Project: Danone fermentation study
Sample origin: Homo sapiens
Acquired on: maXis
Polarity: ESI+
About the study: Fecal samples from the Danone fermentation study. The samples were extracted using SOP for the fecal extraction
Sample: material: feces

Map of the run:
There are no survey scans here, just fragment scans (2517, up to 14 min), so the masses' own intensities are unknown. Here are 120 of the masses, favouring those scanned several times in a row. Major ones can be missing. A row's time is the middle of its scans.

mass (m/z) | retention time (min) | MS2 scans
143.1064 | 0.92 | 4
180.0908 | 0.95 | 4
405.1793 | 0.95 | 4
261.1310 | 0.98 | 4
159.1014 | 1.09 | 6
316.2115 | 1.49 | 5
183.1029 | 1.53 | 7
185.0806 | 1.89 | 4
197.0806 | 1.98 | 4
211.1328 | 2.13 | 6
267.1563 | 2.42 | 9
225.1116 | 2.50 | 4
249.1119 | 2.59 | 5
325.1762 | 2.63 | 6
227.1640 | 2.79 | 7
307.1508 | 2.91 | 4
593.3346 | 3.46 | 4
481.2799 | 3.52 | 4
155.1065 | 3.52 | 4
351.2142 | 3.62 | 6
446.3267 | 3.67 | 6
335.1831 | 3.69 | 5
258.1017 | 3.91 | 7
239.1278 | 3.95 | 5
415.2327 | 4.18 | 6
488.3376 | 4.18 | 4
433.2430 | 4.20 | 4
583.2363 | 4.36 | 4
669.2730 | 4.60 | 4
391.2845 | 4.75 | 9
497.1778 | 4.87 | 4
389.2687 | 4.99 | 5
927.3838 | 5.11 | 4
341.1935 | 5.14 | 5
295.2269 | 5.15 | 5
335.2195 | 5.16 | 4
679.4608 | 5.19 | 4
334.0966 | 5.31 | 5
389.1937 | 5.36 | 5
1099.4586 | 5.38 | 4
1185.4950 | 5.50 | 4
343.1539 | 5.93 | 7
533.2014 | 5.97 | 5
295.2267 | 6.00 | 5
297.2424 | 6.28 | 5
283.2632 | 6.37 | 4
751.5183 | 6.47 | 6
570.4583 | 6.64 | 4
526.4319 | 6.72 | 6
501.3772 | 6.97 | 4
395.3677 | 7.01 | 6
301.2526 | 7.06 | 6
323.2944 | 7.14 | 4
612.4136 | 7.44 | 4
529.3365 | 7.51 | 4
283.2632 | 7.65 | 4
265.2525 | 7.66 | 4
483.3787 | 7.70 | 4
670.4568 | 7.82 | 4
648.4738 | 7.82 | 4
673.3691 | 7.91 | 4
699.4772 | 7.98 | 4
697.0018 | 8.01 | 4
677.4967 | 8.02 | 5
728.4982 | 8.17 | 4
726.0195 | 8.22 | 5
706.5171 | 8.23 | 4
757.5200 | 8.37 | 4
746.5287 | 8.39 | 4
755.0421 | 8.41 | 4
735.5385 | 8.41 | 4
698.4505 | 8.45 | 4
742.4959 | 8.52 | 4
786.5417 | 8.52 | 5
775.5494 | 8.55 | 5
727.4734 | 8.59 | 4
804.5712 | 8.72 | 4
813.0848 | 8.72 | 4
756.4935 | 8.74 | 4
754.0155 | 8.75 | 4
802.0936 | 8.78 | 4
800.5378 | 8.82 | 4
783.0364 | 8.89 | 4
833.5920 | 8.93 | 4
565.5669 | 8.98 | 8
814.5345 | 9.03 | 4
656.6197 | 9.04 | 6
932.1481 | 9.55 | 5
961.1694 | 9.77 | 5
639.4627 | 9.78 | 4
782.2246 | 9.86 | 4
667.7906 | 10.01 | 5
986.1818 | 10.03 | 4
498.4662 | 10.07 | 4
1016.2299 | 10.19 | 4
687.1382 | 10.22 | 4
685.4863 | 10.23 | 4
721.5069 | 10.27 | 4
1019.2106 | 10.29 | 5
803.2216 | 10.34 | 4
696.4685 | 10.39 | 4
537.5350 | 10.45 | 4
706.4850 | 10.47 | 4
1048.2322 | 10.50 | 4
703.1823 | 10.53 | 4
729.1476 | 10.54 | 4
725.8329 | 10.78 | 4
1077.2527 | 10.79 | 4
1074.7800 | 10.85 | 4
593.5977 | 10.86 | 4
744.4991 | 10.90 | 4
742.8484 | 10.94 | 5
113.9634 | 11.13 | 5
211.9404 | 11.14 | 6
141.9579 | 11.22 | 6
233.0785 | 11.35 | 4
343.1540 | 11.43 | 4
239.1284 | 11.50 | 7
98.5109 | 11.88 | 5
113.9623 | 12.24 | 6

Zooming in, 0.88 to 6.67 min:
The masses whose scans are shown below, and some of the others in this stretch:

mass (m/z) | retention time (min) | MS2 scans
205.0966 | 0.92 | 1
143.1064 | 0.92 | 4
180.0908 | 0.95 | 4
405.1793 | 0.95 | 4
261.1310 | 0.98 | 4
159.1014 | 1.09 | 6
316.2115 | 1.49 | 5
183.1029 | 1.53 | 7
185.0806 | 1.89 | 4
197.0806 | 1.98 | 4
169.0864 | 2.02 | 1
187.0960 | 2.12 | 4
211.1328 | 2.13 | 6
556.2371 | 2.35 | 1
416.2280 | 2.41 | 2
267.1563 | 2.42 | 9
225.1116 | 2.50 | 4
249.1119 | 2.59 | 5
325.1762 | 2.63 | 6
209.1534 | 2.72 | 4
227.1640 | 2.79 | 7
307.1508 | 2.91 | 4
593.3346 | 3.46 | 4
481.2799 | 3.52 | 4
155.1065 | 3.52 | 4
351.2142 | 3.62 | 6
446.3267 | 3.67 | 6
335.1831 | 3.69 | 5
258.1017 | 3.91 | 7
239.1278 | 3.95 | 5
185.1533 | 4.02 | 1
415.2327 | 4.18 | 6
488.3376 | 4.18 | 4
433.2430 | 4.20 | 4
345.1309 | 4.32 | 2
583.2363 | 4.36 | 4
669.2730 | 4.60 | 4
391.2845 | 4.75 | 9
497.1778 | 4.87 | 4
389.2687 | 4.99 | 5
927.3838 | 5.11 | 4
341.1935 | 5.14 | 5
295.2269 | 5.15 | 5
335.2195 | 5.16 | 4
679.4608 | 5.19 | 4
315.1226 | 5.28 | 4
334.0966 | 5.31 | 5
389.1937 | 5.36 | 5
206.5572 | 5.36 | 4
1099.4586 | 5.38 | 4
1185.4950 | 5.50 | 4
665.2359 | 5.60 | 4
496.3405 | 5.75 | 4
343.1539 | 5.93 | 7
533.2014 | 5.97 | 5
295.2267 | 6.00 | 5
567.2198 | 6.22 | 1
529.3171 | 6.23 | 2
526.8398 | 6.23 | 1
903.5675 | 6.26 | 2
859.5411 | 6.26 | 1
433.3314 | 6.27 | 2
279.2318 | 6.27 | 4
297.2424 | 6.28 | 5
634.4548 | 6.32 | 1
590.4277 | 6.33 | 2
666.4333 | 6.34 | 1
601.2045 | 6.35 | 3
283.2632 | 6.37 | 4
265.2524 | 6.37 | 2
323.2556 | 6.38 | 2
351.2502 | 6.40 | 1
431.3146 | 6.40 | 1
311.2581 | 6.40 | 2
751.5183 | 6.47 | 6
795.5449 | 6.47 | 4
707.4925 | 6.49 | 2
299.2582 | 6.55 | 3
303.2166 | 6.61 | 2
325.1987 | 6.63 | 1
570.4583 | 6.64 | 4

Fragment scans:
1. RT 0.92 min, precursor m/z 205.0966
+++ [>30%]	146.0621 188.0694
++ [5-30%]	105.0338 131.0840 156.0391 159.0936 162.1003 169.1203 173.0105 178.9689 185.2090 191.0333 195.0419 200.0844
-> Composition C11H13N2O2+; not identified further. (p = 0.92).
Peaks:
105.0338 C7H5O+
188.0694 C11H10NO2+ (NH3 lost)
Candidates for C11H12N2O2 [M+H]+, with the chance of each:
2-(1H-indol-3-ylmethylamino)acetic acid, O=C(O)CNCc1c[nH]c2ccccc12 (10%)
Tryptophan, NC(Cc1c[nH]c2ccccc12)C(=O)O (6%)
none of these (84%)

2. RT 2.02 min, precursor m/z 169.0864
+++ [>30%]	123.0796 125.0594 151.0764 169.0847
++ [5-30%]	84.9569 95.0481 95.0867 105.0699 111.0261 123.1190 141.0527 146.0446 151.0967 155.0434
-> Composition C9H13O3+; not identified further. This scan alone may not settle the call.

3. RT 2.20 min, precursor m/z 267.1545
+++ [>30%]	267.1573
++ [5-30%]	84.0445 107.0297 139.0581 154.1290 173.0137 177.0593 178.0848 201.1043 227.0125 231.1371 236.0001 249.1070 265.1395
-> Fragments with one fitting formula: 84.0445 C4H6NO+.

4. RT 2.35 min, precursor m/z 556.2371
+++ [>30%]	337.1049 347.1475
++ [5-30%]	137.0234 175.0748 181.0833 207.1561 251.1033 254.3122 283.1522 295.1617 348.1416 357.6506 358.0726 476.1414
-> Tentative composition C26H38NO12+. The call may need more than this one scan.

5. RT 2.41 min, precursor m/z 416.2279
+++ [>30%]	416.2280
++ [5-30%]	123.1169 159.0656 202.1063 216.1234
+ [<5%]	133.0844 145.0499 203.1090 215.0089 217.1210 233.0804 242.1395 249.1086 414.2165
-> Ion C20H34NO8+, likely [M+H]+ of C20H33NO8; structure open. (p = 0.93).
Peaks:
123.1169 C9H15+
145.0499 C6H9O4+
159.0656 C7H11O4+
202.1063 C9H16NO4+
216.1234 C10H18NO4+
217.1210 C14H17O2+
416.2280 C20H34NO8+ (precursor)
Candidates for C20H33NO8 [M+H]+, with the chance of each:
COC(=O)CCC(=O)OCCN1C(C)(C)CC(OC(=O)CCC(=O)O)CC1(C)C (in silico) (17%)
none of these (83%)

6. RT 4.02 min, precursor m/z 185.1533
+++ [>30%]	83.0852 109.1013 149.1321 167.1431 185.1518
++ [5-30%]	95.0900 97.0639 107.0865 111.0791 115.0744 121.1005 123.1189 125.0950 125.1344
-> Composition C11H21O2+; not identified further. (p = 0.99).
Peaks:
83.0852 C6H11+
97.0639 C6H9O+ (C5H12O lost)
109.1013 C8H13+ (C3H8O2 lost)
115.0744 C6H11O2+ (C5H10 lost)
121.1005 C9H13+
125.0950 C8H13O+ (C3H8O lost)
149.1321 C11H17+ (2 H2O lost)
167.1431 C11H19O+ (H2O lost)
185.1518 C11H21O2+ (precursor)
Candidates for C11H20O2 [M+H]+, with the chance of each:
delta-Undecalactone, CCCCCCC1CCCC(=O)O1 (26%)
CCCCCCC1(C)CCC(=O)O1 (9%)
7-pentyloxepan-2-one, CCCCCC1CCCCC(=O)O1 (8%)
gamma-Undecalactone, CCCCCCCC1CCC(=O)O1 (8%)
9-Methyldecano-4-lactone, CC(C)CCCCC1CCC(=O)O1 (6%)
none of these (43%)

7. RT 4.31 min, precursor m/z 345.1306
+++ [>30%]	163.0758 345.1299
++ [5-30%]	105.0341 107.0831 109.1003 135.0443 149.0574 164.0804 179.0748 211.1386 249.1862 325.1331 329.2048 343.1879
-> Composition C17H22NaO6+; not identified further. (p = 0.91).
Peaks:
105.0341 C7H5O+
109.1003 C8H13+
135.0443 C8H7O2+
149.0574 C7H10NaO2+
163.0758 C10H11O2+
345.1299 C17H22NaO6+ (precursor)

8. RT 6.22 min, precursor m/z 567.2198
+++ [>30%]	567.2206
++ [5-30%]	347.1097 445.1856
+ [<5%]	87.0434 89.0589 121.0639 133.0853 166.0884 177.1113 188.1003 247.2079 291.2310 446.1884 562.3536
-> [M+Na]+ of C29H36O10; best candidate, uncertain: 10-Deacetylbaccatin III, CC(=O)OC12COC1CC(O)C1(C)C(=O)C(O)C3=C(C)C(O)CC(O)(C(OC(=O)c4ccccc4)C21)C3(C)C. (p = 0.52).
Peaks:
87.0434 C4H7O2+
89.0589 C4H9O2+
121.0639 C8H9O+
133.0853 C6H13O3+
177.1113 C8H17O4+
291.2310 C19H31O2+
347.1097 C16H20NaO7+
445.1856 C24H29O8+
567.2206 C29H36NaO10+ (precursor)
Candidates for C29H36O10 [M+Na]+, with the chance of each:
10-Deacetylbaccatin III, CC(=O)OC12COC1CC(O)C1(C)C(=O)C(O)C3=C(C)C(O)CC(O)(C(OC(=O)c4ccccc4)C21)C3(C)C (52%)
C=C(C)C12OC3(C)OC1C1C(O)C(C)(O)C(O)C4(O)C(O)C(C)=CC4C1(O3)C(C)C2OC(=O)c1ccccc1 (5%)
none of these (43%)

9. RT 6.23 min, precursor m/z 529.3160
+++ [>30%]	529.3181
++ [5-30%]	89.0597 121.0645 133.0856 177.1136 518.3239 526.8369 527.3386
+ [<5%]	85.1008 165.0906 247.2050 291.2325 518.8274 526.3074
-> Tentative composition C31H45O7+. This scan alone may not settle the call.

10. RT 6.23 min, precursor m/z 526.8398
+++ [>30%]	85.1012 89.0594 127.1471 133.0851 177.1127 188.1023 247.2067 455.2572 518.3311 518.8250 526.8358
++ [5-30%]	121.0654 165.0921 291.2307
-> Fragments with one fitting formula: 89.0594 C4H9O2+, 85.1012 C6H13+.

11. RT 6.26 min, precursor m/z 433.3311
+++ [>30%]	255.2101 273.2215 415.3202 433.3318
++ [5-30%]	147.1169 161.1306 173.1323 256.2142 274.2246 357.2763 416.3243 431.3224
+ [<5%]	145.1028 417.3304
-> Composition C27H45O4+; not identified further. This scan alone may not settle the call. (p = 0.97).
Peaks:
147.1169 C11H15+
173.1323 C13H17+
255.2101 C19H27+
273.2215 C19H29O+
415.3202 C27H43O3+ (H2O lost)
433.3318 C27H45O4+ (precursor)
Candidates for C27H44O4 [M+H]+, with the chance of each:
CC1COC(C2(O)OC3CC4C5CCC6CC(O)CCC6(C)C5CCC4(C)C3C2C)C1 (13%)
CC1COC2(OC3CC4C5CCC6CC(O)CCC6(C)C5CCC4(C)C3C2C)C1CO (10%)
Barbourgenin, CC1C2C(CC3C4CCC5CC(O)CCC5(C)C4CCC32C)OC12CCC(CO)CO2 (4%)
CC1COC2(OC3CC4C5CCC6CC(O)CCC6(C)C5CCC4(C)C3C2C)C(O)C1 (4%)
none of these (69%)

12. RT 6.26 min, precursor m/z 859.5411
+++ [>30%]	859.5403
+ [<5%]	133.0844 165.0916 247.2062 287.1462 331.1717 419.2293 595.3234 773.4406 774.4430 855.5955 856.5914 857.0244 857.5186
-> Tentative composition C43H80NaO15+.

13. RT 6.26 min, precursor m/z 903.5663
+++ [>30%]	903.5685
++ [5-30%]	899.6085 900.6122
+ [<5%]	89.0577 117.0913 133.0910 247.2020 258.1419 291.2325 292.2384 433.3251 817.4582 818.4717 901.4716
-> Tentative composition C45H84NaO16+. This ion alone may not settle the call.

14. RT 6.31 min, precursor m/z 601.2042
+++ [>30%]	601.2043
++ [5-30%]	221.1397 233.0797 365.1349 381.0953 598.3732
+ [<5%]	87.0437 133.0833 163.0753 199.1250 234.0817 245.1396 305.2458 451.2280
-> Tentative composition C32H34NaO10+. This scan alone may not settle the call.

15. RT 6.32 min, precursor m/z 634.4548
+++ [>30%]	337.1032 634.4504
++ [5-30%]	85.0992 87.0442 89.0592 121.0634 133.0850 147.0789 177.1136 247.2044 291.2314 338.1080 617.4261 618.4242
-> Tentative composition C33H64NO10+. This scan alone may not settle the call. (p = 0.84).
Peaks:
87.0442 C4H7O2+
89.0592 C4H9O2+
133.0850 C6H13O3+
177.1136 C11H15NO+•
247.2044 C17H27O+
291.2314 C19H31O2+
617.4261 C33H61O10+ (NH3 lost)
634.4504 C33H64NO10+ (precursor)

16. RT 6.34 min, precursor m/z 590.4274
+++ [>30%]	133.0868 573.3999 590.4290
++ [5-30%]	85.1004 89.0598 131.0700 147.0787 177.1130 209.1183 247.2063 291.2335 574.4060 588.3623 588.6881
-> Precursor loses NH3 to 573.3999. Fragments with one fitting formula: 131.0700 C6H11O3+, 89.0598 C4H9O2+.

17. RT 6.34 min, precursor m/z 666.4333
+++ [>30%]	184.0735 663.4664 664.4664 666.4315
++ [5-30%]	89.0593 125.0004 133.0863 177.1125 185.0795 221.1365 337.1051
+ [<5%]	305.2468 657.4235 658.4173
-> Composition C33H65NO10P+; not identified further. This scan alone may not settle the call.

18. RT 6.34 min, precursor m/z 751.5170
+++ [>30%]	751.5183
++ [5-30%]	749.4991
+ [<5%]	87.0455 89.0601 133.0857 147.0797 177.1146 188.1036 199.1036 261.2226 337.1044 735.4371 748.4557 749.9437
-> Tentative composition C37H76NaO13+. This ion alone may not settle the call.

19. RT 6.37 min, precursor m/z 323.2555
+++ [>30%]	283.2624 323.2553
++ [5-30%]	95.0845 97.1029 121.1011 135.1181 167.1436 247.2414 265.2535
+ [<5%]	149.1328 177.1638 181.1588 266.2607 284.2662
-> Tentative composition C18H36NaO3+. (p = 0.85).
Peaks:
95.0845 C7H11+
121.1011 C9H13+
149.1328 C11H17+
167.1436 C11H19O+
177.1638 C13H21+
181.1588 C12H21O+
247.2414 C18H31+
283.2624 C18H35O2+ (HNaO lost)
323.2553 C18H36NaO3+ (precursor)

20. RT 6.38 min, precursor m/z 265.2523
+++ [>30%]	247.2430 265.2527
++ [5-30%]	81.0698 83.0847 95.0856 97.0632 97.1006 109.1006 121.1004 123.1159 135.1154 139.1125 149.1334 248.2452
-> Composition C18H33O+; not identified further. This scan alone may not settle the call.

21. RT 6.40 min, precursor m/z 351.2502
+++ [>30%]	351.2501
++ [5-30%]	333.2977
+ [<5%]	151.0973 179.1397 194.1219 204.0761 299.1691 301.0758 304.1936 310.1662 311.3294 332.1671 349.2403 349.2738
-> Composition C19H36NaO4+; not identified further. This ion alone may not settle the call.

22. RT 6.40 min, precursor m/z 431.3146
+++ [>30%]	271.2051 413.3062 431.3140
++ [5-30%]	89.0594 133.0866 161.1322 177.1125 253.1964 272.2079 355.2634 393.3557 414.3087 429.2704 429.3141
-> Tentative composition C27H43O4+. This scan alone may not settle the call. (p = 0.73).
Peaks:
161.1322 C12H17+
271.2051 C19H27O+
355.2634 C24H35O2+ (C3H8O2 lost)
431.3140 C27H43O4+ (precursor)

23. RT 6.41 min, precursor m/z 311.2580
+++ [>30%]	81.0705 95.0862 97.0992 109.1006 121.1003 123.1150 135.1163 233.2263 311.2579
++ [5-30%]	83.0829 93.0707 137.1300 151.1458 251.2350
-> Composition C19H35O3+; not identified further. This scan alone may not settle the call. (p = 0.96).
Peaks:
81.0705 C6H9+
93.0707 C7H9+
95.0862 C7H11+
109.1006 C8H13+
121.1003 C9H13+
135.1163 C10H15+
233.2263 C17H29+ (C2H6O3 lost)
311.2579 C19H35O3+ (precursor)

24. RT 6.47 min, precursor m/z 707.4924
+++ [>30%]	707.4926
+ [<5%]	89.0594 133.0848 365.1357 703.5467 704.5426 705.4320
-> Tentative composition C35H72NaO12+. This ion alone may not settle the call.

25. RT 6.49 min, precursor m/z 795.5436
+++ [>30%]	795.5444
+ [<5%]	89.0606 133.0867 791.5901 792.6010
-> Tentative composition C39H80NaO14+. This ion alone may not settle the call.

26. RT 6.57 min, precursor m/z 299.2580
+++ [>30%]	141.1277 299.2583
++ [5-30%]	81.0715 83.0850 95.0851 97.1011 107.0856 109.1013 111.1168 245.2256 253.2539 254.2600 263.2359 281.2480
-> Ion C18H35O3+, likely [M+H]+ of C18H34O3; structure open. (p = 0.87).
Peaks:
83.0850 C6H11+
95.0851 C7H11+
97.1011 C7H13+
107.0856 C8H11+
109.1013 C8H13+
111.1168 C8H15+
141.1277 C9H17O+
245.2256 C18H29+ (3 H2O lost)
263.2359 C18H31O+ (2 H2O lost)
281.2480 C18H33O2+ (H2O lost)
299.2583 C18H35O3+ (precursor)
Candidates for C18H34O3 [M+H]+, with the chance of each:
10-Oxooctadecanoic acid, CCCCCCCCC(=O)CCCCCCCCC(=O)O (26%)
FA 18:1+1O, CCCCCCCCC1OC1CCCCCCCC(=O)O (5%)
none of these (69%)

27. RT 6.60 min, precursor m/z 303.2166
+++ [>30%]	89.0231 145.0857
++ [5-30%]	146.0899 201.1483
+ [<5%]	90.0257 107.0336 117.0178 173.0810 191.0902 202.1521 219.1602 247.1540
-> [M+H]+ of C16H30O5, probably dibutyl 2-butoxybutanedioate, CCCCOC(=O)CC(OCCCC)C(=O)OCCCC. (p = 0.72).
Peaks:
89.0231 C3H5O3+
145.0857 C7H13O3+
201.1483 C11H21O3+
Candidates for C16H30O5 [M+H]+, with the chance of each:
dibutyl 2-butoxybutanedioate, CCCCOC(=O)CC(OCCCC)C(=O)OCCCC (72%)
bis(2-methylpropyl) 2-(2-methylpropoxy)butanedioate, CC(C)COC(=O)CC(OCC(C)C)C(=O)OCC(C)C (3%)
none of these (25%)

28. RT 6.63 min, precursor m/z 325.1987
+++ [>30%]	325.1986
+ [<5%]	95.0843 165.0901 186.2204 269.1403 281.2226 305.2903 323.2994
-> Appears at about the same time as scan 27, and together they fit one molecule, C16H30O5, as [M+H]+ there and [M+Na]+ here. That would make the ion C16H30NaO5+.

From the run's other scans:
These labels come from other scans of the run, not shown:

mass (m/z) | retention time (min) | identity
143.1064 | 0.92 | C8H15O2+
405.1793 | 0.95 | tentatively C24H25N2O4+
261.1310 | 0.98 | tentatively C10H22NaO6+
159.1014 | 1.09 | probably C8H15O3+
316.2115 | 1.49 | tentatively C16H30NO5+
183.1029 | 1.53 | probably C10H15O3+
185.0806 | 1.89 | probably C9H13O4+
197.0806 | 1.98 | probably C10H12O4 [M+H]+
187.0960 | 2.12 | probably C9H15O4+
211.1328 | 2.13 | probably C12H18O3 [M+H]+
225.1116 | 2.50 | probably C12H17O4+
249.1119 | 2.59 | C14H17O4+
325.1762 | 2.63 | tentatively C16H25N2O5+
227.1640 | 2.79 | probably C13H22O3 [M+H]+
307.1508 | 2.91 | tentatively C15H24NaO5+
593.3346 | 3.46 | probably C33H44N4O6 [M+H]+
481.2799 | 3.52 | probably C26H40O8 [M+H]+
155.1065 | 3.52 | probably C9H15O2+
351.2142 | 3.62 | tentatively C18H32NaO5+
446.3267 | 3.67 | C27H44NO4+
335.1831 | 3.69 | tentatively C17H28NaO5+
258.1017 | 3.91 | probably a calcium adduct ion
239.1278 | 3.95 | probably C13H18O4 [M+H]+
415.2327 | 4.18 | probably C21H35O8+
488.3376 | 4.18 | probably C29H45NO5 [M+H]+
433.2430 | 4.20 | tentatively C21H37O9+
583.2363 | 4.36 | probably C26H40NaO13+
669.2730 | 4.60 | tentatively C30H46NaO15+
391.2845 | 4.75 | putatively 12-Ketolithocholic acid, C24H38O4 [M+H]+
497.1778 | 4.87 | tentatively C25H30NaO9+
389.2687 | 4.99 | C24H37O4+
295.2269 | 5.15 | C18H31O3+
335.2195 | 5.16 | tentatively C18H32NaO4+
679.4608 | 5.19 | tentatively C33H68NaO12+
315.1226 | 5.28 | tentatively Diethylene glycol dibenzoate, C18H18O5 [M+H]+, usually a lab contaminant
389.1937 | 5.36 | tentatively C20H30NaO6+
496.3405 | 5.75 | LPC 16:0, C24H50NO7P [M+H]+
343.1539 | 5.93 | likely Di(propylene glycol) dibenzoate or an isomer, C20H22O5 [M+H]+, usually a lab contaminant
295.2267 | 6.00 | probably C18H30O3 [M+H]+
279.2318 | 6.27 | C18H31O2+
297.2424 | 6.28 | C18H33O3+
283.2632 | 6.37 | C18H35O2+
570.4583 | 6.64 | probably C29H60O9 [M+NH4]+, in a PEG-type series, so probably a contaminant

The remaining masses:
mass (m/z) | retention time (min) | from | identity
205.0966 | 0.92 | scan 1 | C11H13N2O2+
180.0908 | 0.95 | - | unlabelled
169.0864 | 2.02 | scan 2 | probably C9H13O3+
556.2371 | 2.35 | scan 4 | tentatively C26H38NO12+
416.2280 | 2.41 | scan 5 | probably C20H33NO8 [M+H]+
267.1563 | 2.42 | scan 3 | unlabelled
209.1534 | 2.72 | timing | probably [M+H-H2O]+ of the molecule that gives 227.1640 (C13H22O3)
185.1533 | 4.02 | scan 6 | C11H21O2+
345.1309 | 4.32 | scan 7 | C17H22NaO6+
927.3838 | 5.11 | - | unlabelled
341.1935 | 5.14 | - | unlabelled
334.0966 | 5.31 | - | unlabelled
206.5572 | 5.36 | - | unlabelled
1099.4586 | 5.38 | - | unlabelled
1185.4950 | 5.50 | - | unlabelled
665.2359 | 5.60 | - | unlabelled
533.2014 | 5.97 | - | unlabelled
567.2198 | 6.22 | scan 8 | tentatively 10-Deacetylbaccatin III, C29H36O10 [M+Na]+
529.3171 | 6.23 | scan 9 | tentatively C31H45O7+
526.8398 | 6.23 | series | likely an ethoxylated polymer, one of a series with steps of C2H4O
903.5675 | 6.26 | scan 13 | tentatively C45H84NaO16+
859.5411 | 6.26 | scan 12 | tentatively C43H80NaO15+
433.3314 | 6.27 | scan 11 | probably C27H45O4+
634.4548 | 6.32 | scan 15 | tentatively C33H64NO10+
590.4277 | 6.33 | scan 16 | unlabelled
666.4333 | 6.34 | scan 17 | probably C33H65NO10P+
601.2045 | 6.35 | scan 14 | tentatively C32H34NaO10+
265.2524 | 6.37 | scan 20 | probably C18H33O+
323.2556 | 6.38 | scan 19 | tentatively C18H36NaO3+
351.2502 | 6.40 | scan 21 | probably C19H36NaO4+
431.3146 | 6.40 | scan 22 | tentatively C27H43O4+
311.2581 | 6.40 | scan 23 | probably C19H35O3+
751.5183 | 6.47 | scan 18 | tentatively C37H76NaO13+
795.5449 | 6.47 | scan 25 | tentatively C39H80NaO14+
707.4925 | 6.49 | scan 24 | tentatively C35H72NaO12+
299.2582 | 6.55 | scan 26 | probably C18H34O3 [M+H]+
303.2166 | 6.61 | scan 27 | likely dibutyl 2-butoxybutanedioate, C16H30O5 [M+H]+, usually a lab contaminant
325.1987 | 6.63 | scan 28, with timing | probably [M+Na]+ of the molecule that gives 303.2166 (likely dibutyl 2-butoxybutanedioate), usually a lab contaminant

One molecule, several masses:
- At 2.79 min, 2 masses probably come from one molecule, C13H22O3: 227.1640 [M+H]+ and 209.1534 [M+H-H2O]+.
- At 6.61 min, 2 masses probably come from one molecule, likely dibutyl 2-butoxybutanedioate (C16H30O5), usually a lab contaminant: 303.2166 [M+H]+ and 325.1987 [M+Na]+.